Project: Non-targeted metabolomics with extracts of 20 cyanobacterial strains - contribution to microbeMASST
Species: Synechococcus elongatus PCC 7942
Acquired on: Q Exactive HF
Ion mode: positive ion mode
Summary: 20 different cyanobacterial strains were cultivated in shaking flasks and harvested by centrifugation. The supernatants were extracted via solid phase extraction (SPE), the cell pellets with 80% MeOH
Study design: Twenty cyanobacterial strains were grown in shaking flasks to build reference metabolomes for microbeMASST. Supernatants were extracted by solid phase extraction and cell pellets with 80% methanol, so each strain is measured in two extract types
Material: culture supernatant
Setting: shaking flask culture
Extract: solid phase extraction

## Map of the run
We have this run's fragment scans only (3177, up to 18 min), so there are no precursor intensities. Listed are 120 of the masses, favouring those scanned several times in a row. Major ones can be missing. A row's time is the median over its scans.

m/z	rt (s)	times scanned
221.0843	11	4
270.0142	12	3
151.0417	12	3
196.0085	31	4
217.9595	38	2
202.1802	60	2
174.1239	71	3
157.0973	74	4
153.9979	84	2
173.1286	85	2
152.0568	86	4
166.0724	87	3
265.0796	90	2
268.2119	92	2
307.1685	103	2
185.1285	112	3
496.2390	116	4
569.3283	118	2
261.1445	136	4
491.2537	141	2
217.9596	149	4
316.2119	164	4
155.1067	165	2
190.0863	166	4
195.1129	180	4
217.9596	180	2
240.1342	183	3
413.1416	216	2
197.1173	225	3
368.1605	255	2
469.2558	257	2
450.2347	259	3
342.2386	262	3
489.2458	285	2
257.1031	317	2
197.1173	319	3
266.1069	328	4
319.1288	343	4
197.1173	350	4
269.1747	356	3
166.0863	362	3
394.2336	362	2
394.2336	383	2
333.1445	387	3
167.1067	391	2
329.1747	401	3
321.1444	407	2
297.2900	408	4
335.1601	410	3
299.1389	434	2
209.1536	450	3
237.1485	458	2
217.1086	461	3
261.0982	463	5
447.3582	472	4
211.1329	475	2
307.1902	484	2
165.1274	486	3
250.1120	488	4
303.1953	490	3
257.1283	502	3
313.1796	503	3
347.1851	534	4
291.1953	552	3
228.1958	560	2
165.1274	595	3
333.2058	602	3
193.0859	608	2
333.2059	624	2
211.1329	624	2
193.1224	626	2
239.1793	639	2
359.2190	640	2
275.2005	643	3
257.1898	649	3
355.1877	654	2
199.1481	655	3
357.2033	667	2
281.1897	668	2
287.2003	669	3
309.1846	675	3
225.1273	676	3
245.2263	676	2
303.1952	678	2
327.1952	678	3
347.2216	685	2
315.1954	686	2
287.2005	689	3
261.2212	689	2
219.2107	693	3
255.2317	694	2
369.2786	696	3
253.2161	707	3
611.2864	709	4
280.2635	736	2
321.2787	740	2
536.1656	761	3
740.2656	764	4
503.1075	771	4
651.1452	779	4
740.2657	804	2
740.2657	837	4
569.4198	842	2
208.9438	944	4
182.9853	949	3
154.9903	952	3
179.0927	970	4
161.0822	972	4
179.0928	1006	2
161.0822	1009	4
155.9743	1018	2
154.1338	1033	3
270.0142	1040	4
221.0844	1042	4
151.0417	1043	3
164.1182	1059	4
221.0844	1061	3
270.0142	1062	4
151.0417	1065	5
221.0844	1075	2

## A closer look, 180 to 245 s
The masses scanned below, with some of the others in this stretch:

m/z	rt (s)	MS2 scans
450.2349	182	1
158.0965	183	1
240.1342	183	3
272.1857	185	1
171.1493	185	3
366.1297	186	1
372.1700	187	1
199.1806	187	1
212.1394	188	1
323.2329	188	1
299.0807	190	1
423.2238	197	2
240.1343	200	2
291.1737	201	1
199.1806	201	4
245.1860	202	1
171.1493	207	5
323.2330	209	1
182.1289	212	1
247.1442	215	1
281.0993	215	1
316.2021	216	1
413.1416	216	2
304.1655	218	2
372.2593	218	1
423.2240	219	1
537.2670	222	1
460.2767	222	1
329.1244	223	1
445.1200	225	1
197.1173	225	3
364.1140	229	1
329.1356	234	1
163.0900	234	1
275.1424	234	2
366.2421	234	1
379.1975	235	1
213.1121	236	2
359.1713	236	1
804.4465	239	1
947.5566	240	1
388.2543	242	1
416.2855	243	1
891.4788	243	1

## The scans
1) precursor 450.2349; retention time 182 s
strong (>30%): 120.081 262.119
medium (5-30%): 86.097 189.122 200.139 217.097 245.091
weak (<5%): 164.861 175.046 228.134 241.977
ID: C21H32N5O6+; most likely C21H31N5O6 as [M+H]+. No structure assigned. Class: Polypeptides.
Assigned peaks: 262.119 = C13H16N3O3+; 228.134 = C10H18N3O3+; 217.097 = C12H13N2O2+; 200.139 = C9H18N3O2+; 120.081 = C8H10N+; 86.097 = C5H12N+
Ranked candidates for C21H31N5O6 [M+H]+: CCC(C)C(NC(=O)C(CC(N)=O)NC(=O)C(N)Cc1ccccc1)C(=O)NCC(=O)O (in silico): 0.12; other: 0.88

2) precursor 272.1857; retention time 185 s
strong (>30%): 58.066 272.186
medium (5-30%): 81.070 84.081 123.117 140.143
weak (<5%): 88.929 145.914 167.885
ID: C14H26NO4+; most likely C14H25NO4 as [M+H]+. No structure assigned. Class: Fatty Acyls.
Assigned peaks: 272.186 = C14H26NO4+ precursor; 140.143 = C9H18N+; 123.117 = C9H15+; 84.081 = C5H10N+; 81.070 = C6H9+; 58.066 = C3H8N+
Ranked candidates for C14H25NO4 [M+H]+: COC(=O)CCC(=O)OC1CC(C)(C)NC(C)(C)C1: 0.25; CC1(C)CC(OC(=O)CCCC(=O)O)CC(C)(C)N1: 0.23; CC(CC(=O)OC1CC(C)(C)NC(C)(C)C1)C(=O)O: 0.04; other: 0.48

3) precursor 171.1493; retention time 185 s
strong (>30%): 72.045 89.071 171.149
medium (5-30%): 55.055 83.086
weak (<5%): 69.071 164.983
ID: C9H19N2O+; most likely C9H18N2O as [M+H]+. No structure assigned.
Assigned peaks: 171.149 = C9H19N2O+ precursor; 89.071 = C3H9N2O+; 83.086 = C6H11+; 72.045 = C3H6NO+; 55.055 = C4H7+
Ranked candidates for C9H18N2O [M+H]+: 3-Cyclohexyl-1,1-dimethylurea, CN(C)C(=O)NC1CCCCC1: 0.28; other: 0.72

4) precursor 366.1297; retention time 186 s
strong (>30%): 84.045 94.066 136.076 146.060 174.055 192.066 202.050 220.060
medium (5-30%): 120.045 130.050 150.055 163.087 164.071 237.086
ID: C16H20N3O7+; most likely C16H19N3O7 as [M+H]+. No structure assigned. Class: Carboxylic acids and derivatives.
Assigned peaks: 220.060 = C11H10NO4+; 202.050 = C11H8NO3+; 192.066 = C10H10NO3+; 174.055 = C10H8NO2+; 164.071 = C9H10NO2+; 163.087 = C9H11N2O+; 150.055 = C8H8NO2+; 146.060 = C9H8NO+; 136.076 = C8H10NO+; 130.050 = C5H8NO3+; 120.045 = C7H6NO+; 94.066 = C6H8N+; 84.045 = C4H6NO+
Ranked candidates for C16H19N3O7 [M+H]+: NC(CCC(=O)NC(CC(=O)c1ccccc1NC=O)C(=O)O)C(=O)O (in silico): 0.15; other: 0.85

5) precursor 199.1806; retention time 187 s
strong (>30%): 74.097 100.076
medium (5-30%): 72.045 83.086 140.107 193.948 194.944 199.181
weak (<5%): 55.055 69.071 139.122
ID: C11H23N2O+; most likely C11H22N2O as [M+H]+. No structure assigned. Class: Organic carbonic acids and derivatives.
Assigned peaks: 199.181 = C11H23N2O+ precursor; 140.107 = C8H14NO+; 100.076 = C5H10NO+; 83.086 = C6H11+; 74.097 = C4H12N+; 72.045 = C3H6NO+; 55.055 = C4H7+
Ranked candidates for C11H22N2O [M+H]+: 3-cyclohexyl-1,1-diethylurea, CCN(CC)C(=O)NC1CCCCC1: 0.20; other: 0.80

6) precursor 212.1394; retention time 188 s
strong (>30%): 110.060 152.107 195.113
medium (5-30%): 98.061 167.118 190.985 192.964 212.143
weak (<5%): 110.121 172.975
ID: Ion formula C10H18N3O2+; adduct and structure open.
Assigned peaks: 195.113 = C10H15N2O2+; 167.118 = C9H15N2O+; 152.107 = C9H14NO+; 110.060 = C6H8NO+; 98.061 = C5H8NO+
Ranked candidates: C#CCCC(=O)NCCCCNC(N)=O as [M+H]+ (in silico): 0.15; 1,8-diisocyanatooct-3-ene, O=C=NCCC=CCCCCN=C=O as [M+NH4]+: 0.04; other: 0.81

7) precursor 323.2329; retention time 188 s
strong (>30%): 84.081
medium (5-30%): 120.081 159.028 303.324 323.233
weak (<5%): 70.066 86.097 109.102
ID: C18H31N2O3+; most likely C18H30N2O3 as [M+H]+. No structure assigned.
Assigned peaks: 323.233 = C18H31N2O3+ precursor; 120.081 = C8H10N+; 86.097 = C5H12N+; 84.081 = C5H10N+

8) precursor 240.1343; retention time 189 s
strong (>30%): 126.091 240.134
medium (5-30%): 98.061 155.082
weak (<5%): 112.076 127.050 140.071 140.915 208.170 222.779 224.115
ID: Tentative composition C11H18N3O3+.
Assigned peaks: 240.134 = C11H18N3O3+ precursor; 155.082 = C7H11N2O2+; 126.091 = C7H12NO+; 98.061 = C5H8NO+

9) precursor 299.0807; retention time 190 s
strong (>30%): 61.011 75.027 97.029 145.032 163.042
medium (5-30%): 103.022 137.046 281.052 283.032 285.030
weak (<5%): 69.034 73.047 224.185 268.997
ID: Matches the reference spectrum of 5'-Methylthioinosine. Formula C11H14N4O4S, ion [M+H]+, structure CSCC1OC(n2cnc3c(=O)nc[nH]c32)C(O)C1O. Compound class: 5-deoxyribonucleosides.
Assigned peaks: 163.042 = C6H11O3S+ (piece *C1OC(CSC)C(O)C1O); 145.032 = C6H9O2S+; 137.046 = C5H5N4O+ (piece *n1cnc2c(=O)nc[nH]c21); 103.022 = C4H7OS+; 97.029 = C5H5O2+; 75.027 = C3H7S+; 69.034 = C4H5O+; 61.011 = C2H5S+

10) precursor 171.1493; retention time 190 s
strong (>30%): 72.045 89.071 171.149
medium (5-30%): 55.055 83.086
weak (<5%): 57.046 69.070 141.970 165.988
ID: C9H19N2O+; most likely C9H18N2O as [M+H]+. No structure assigned.
Assigned peaks: 171.149 = C9H19N2O+ precursor; 89.071 = C3H9N2O+; 83.086 = C6H11+; 72.045 = C3H6NO+; 55.055 = C4H7+
Ranked candidates for C9H18N2O [M+H]+: 3-Cyclohexyl-1,1-dimethylurea, CN(C)C(=O)NC1CCCCC1: 0.28; other: 0.72

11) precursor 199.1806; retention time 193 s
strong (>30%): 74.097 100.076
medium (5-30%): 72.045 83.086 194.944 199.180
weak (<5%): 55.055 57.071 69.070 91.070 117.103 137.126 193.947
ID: C11H23N2O+; most likely C11H22N2O as [M+H]+. No structure assigned. Class: Organic carbonic acids and derivatives.
Assigned peaks: 199.180 = C11H23N2O+ precursor; 100.076 = C5H10NO+; 83.086 = C6H11+; 74.097 = C4H12N+; 72.045 = C3H6NO+
Ranked candidates for C11H22N2O [M+H]+: 3-cyclohexyl-1,1-diethylurea, CCN(CC)C(=O)NC1CCCCC1: 0.20; other: 0.80

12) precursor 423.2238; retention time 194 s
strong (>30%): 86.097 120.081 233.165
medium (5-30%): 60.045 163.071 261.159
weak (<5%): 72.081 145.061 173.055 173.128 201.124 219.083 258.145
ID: C20H31N4O6+; most likely C20H30N4O6 as [M+H]+. No structure assigned. Class: Polypeptides.
Assigned peaks: 261.159 = C15H21N2O2+; 233.165 = C14H21N2O+; 163.071 = C5H11N2O4+; 120.081 = C8H10N+; 86.097 = C5H12N+; 60.045 = C2H6NO+
Ranked candidates for C20H30N4O6 [M+H]+: CCC(C)C(NC(=O)C(N)Cc1ccccc1)C(=O)NC(CO)C(=O)NCC(=O)O (in silico): 0.18; other: 0.82

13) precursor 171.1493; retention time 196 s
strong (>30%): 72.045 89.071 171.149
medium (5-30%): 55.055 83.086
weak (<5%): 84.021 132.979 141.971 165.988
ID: C9H19N2O+; most likely C9H18N2O as [M+H]+. No structure assigned.
Assigned peaks: 171.149 = C9H19N2O+ precursor; 89.071 = C3H9N2O+; 83.086 = C6H11+; 72.045 = C3H6NO+; 55.055 = C4H7+
Ranked candidates for C9H18N2O [M+H]+: 3-Cyclohexyl-1,1-dimethylurea, CN(C)C(=O)NC1CCCCC1: 0.28; other: 0.72

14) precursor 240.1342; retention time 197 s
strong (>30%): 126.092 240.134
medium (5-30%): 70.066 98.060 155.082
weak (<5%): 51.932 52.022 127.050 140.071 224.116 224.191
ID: Tentative composition C11H18N3O3+.
Assigned peaks: 240.134 = C11H18N3O3+ precursor; 155.082 = C7H11N2O2+; 126.092 = C7H12NO+; 98.060 = C5H8NO+; 70.066 = C4H8N+

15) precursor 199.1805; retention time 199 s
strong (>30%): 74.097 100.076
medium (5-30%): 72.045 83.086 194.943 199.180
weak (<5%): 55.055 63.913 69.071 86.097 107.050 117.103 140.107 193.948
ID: C11H23N2O+; most likely C11H22N2O as [M+H]+. No structure assigned. Class: Organic carbonic acids and derivatives.
Assigned peaks: 199.180 = C11H23N2O+ precursor; 100.076 = C5H10NO+; 83.086 = C6H11+; 74.097 = C4H12N+; 72.045 = C3H6NO+
Ranked candidates for C11H22N2O [M+H]+: 3-cyclohexyl-1,1-diethylurea, CCN(CC)C(=O)NC1CCCCC1: 0.20; other: 0.80

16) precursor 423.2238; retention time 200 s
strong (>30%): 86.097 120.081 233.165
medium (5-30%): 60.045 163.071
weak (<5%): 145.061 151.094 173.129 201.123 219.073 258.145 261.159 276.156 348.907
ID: C20H31N4O6+; most likely C20H30N4O6 as [M+H]+. No structure assigned. Class: Polypeptides.
Assigned peaks: 233.165 = C14H21N2O+; 219.073 = C6H11N4O5+; 163.071 = C5H11N2O4+; 120.081 = C8H10N+; 86.097 = C5H12N+; 60.045 = C2H6NO+
Ranked candidates for C20H30N4O6 [M+H]+: CCC(C)C(NC(=O)C(N)Cc1ccccc1)C(=O)NC(CO)C(=O)NCC(=O)O (in silico): 0.18; other: 0.82

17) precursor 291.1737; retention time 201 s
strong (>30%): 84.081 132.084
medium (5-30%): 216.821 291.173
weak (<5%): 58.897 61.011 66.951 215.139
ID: C13H27N2O3S+; most likely C13H26N2O3S as [M+H]+. No structure assigned. Class: Carboxylic acids and derivatives.
Assigned peaks: 291.173 = C13H27N2O3S+ precursor; 132.084 = C6H14NS+; 84.081 = C5H10N+

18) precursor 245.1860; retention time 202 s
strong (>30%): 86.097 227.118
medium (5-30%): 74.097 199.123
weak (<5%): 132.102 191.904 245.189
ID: C12H25N2O3+; most likely C12H24N2O3 as [M+H]+. No structure assigned. Class: Carboxylic acids and derivatives.
Assigned peaks: 245.189 = C12H25N2O3+ precursor; 86.097 = C5H12N+; 74.097 = C4H12N+

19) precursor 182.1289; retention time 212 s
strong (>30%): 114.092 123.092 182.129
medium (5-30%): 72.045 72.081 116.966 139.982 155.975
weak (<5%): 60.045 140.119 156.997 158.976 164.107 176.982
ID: C9H16N3O+; most likely C9H15N3O as [M+H]+. No structure assigned.
Assigned peaks: 182.129 = C9H16N3O+ precursor; 123.092 = C7H11N2+; 114.092 = C6H12NO+; 72.081 = C4H10N+; 72.045 = C3H6NO+
Ranked candidates for C9H15N3O [M+H]+: CC(=O)NCCCCn1cccn1 (in silico): 0.15; N-(4-imidazol-1-ylbutyl)acetamide, CC(=O)NCCCCn1ccnc1: 0.11; other: 0.74

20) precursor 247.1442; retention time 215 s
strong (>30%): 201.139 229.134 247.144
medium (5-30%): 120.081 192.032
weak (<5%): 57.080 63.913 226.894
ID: Ion formula C14H19N2O2+; adduct and structure open.
Assigned peaks: 247.144 = C14H19N2O2+ precursor; 229.134 = C14H17N2O+; 201.139 = C13H17N2+; 120.081 = C8H10N+

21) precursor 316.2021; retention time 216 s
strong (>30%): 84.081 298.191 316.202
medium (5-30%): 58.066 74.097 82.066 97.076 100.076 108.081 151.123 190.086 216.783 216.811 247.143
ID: C18H26N3O2+; most likely C18H25N3O2 as [M+H]+. No structure assigned.
Assigned peaks: 316.202 = C18H26N3O2+ precursor; 298.191 = C18H24N3O+; 190.086 = C11H12NO2+; 151.123 = C9H15N2+; 108.081 = C7H10N+; 100.076 = C5H10NO+; 97.076 = C5H9N2+; 84.081 = C5H10N+; 82.066 = C5H8N+; 74.097 = C4H12N+; 58.066 = C3H8N+

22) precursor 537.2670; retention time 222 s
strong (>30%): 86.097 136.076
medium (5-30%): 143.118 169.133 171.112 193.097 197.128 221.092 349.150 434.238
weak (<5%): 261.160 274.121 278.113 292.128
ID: Tentative composition C24H37N6O8+.
Assigned peaks: 261.160 = C15H21N2O2+; 193.097 = C10H13N2O2+; 171.112 = C8H15N2O2+; 169.133 = C9H17N2O+; 143.118 = C7H15N2O+; 136.076 = C8H10NO+; 86.097 = C5H12N+

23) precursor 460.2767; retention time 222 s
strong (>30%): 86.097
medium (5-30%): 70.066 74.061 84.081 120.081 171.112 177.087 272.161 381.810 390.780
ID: Tentative composition C20H38N5O7+.
Assigned peaks: 272.161 = C12H22N3O4+; 177.087 = C6H13N2O4+; 120.081 = C8H10N+; 86.097 = C5H12N+; 84.081 = C5H10N+; 74.061 = C3H8NO+; 70.066 = C4H8N+

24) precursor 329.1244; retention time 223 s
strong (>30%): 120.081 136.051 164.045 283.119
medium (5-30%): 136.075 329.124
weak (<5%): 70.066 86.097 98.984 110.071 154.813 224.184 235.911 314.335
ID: Tentative composition C16H17N4O4+. Class: Carboxylic acids and derivatives.
Assigned peaks: 329.124 = C16H17N4O4+ precursor; 283.119 = C15H15N4O2+; 164.045 = C7H6N3O2+; 136.075 = C8H10NO+; 136.051 = C6H6N3O+; 120.081 = C8H10N+; 110.071 = C5H8N3+

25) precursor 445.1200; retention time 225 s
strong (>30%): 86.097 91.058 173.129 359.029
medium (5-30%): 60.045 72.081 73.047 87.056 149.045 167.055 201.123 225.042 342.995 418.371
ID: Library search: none. No formula scored well. Low-mass fragments fit 173.129 C8H17N2O2+, 87.056 C3H7N2O+, 86.097 C5H12N+, 72.081 C4H10N+.

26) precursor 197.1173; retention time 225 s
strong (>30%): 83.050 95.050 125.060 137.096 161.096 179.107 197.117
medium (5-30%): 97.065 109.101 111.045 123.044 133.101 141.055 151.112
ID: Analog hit: Dihydrojasmonic Acid | CCCCCC1C(=O)CCC1CC(=O)O | [M+H-H2O]+ | delta +1.9793 | +O -CH2. That gives C11H17O3+. The link is tentative.
Assigned peaks: 197.117 = C11H17O3+ precursor; 179.107 = C11H15O2+; 161.096 = C11H13O+; 151.112 = C10H15O+; 141.055 = C7H9O3+; 137.096 = C9H13O+; 133.101 = C10H13+; 125.060 = C7H9O2+; 123.044 = C7H7O2+; 111.045 = C6H7O2+; 109.101 = C8H13+; 97.065 = C6H9O+; 95.050 = C6H7O+; 83.050 = C5H7O+

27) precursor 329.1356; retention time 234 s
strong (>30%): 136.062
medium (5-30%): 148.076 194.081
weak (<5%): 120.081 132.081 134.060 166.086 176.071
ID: C15H17N6O3+; most likely C15H16N6O3 as [M+H]+. No structure assigned.
Assigned peaks: 194.081 = C10H12NO3+; 148.076 = C9H10NO+; 136.062 = C5H6N5+

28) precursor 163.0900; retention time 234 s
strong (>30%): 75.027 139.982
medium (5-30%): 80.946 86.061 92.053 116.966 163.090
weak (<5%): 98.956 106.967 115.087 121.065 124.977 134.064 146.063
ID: Tentatively 3-amino-N-(2-methylsulfanylethyl)propanamide, CSCCNC(=O)CCN (C6H14N2OS, [M+H]+). Class: Carboxylic acids and derivatives.
Assigned peaks: 163.090 = C6H15N2OS+ precursor; 92.053 = C3H10NS+; 86.061 = C4H8NO+; 75.027 = C3H7S+
Ranked candidates for C6H14N2OS [M+H]+: 3-amino-N-(2-methylsulfanylethyl)propanamide, CSCCNC(=O)CCN: 0.70; other: 0.30

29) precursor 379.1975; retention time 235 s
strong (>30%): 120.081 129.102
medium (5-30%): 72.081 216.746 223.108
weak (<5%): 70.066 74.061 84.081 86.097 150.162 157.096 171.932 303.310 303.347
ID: C18H27N4O5+; most likely C18H26N4O5 as [M+H]+. No structure assigned. Class: Polypeptides.
Assigned peaks: 223.108 = C11H15N2O3+; 129.102 = C6H13N2O+; 120.081 = C8H10N+; 84.081 = C5H10N+; 72.081 = C4H10N+
Ranked candidates for C18H26N4O5 [M+H]+: CC(C)C(NC(=O)CN)C(=O)NCC(=O)NC(Cc1ccccc1)C(=O)O (in silico): 0.21; other: 0.79

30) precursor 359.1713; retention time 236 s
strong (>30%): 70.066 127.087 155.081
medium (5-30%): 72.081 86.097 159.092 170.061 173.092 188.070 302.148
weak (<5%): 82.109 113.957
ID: [M+H]+ of C18H22N4O4; probably NCC(=O)N1CCCC1C(=O)NC(Cc1c[nH]c2ccccc12)C(=O)O or a near isomer. Class: Carboxylic acids and derivatives.
Assigned peaks: 188.070 = C11H10NO2+; 173.092 = C7H13N2O3+; 170.061 = C11H8NO+; 159.092 = C10H11N2+; 155.081 = C7H11N2O2+; 127.087 = C6H11N2O+; 86.097 = C5H12N+; 72.081 = C4H10N+; 70.066 = C4H8N+

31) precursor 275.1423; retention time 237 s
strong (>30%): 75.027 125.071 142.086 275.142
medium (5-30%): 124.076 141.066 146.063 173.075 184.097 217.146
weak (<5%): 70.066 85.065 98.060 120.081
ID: Ion formula C12H23N2O3S+; adduct and structure open. Class: Carboxylic acids and derivatives.
Assigned peaks: 275.142 = C12H23N2O3S+ precursor; 184.097 = C9H14NO3+; 173.075 = C7H13N2OS+; 146.063 = C6H12NOS+; 142.086 = C7H12NO2+; 141.066 = C6H9N2O2+; 125.071 = C6H9N2O+; 124.076 = C7H10NO+; 85.065 = C5H9O+; 75.027 = C3H7S+

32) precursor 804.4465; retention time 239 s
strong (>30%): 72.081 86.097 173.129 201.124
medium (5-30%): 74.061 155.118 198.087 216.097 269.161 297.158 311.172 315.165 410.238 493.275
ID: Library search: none. No formula scored well. Low-mass fragments fit 173.129 C8H17N2O2+, 86.097 C5H12N+, 74.061 C3H8NO+.

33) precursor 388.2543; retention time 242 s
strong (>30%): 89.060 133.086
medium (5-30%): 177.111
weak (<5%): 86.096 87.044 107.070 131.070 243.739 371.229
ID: Octaethylene glycol, OCCOCCOCCOCCOCCOCCOCCOCCO; C16H34O9, [M+NH4]+. No standard was run. Class: Organooxygen compounds.
Assigned peaks: 133.086 = C6H13O3+ (piece *CCOCCOCCO); 107.070 = C4H11O3+ (piece *OCCOCCO); 89.060 = C4H9O2+ (piece *CCOCCO)
Ranked candidates for C16H34O9 [M+NH4]+: Octaethylene glycol, OCCOCCOCCOCCOCCOCCOCCOCCO: 0.91; other: 0.09

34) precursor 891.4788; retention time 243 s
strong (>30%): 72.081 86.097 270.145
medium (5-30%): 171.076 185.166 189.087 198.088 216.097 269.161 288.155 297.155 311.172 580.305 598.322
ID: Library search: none. No formula scored well. Low-mass fragments fit 86.097 C5H12N+, 72.081 C4H10N+.

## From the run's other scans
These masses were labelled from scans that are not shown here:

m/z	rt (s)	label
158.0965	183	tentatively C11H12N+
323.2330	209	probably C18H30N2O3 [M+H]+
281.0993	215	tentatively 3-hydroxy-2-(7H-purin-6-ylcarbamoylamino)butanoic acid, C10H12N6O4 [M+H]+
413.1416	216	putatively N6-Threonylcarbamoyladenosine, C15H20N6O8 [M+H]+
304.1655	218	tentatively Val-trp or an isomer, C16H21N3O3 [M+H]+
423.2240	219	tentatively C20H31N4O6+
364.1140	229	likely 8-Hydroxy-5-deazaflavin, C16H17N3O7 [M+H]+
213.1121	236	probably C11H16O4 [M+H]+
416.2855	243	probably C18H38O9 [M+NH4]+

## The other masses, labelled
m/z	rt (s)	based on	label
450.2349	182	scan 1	probably C21H31N5O6 [M+H]+
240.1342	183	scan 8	tentatively C11H18N3O3+
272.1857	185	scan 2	probably C14H25NO4 [M+H]+
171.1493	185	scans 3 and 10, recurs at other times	probably C9H18N2O [M+H]+ (perhaps background, or a peak's tail)
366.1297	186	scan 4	probably C16H19N3O7 [M+H]+
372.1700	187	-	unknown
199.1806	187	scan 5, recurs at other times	probably C11H22N2O [M+H]+ (perhaps background, or a peak's tail)
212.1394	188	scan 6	C10H18N3O2+
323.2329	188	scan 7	probably C18H30N2O3 [M+H]+
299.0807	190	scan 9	putatively 5'-Methylthioinosine, C11H14N4O4S [M+H]+
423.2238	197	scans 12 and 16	probably C20H30N4O6 [M+H]+
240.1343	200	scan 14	tentatively C11H18N3O3+
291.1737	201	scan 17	probably C13H26N2O3S [M+H]+
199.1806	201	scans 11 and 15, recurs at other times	probably C11H22N2O [M+H]+ (perhaps background, or a peak's tail)
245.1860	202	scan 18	probably C12H24N2O3 [M+H]+
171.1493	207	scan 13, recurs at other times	probably C9H18N2O [M+H]+ (perhaps background, or a peak's tail)
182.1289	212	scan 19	probably C9H15N3O [M+H]+
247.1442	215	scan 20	C14H19N2O2+
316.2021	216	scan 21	probably C18H25N3O2 [M+H]+
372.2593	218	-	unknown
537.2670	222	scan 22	tentatively C24H37N6O8+
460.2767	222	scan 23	tentatively C20H38N5O7+
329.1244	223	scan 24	tentatively C16H17N4O4+
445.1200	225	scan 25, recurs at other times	unknown (perhaps background, or a peak's tail)
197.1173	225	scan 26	C11H17O3+
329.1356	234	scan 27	probably C15H16N6O3 [M+H]+
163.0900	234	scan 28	tentatively 3-amino-N-(2-methylsulfanylethyl)propanamide, C6H14N2OS [M+H]+
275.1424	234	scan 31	C12H23N2O3S+
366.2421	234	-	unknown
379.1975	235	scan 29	probably C18H26N4O5 [M+H]+
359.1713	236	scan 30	likely NCC(=O)N1CCCC1C(=O)NC(Cc1c[nH]c2ccccc12)C(=O)O or an isomer, C18H22N4O4 [M+H]+
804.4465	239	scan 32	unknown
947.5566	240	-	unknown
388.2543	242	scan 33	Octaethylene glycol, C16H34O9 [M+NH4]+, usually a lab contaminant
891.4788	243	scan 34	unknown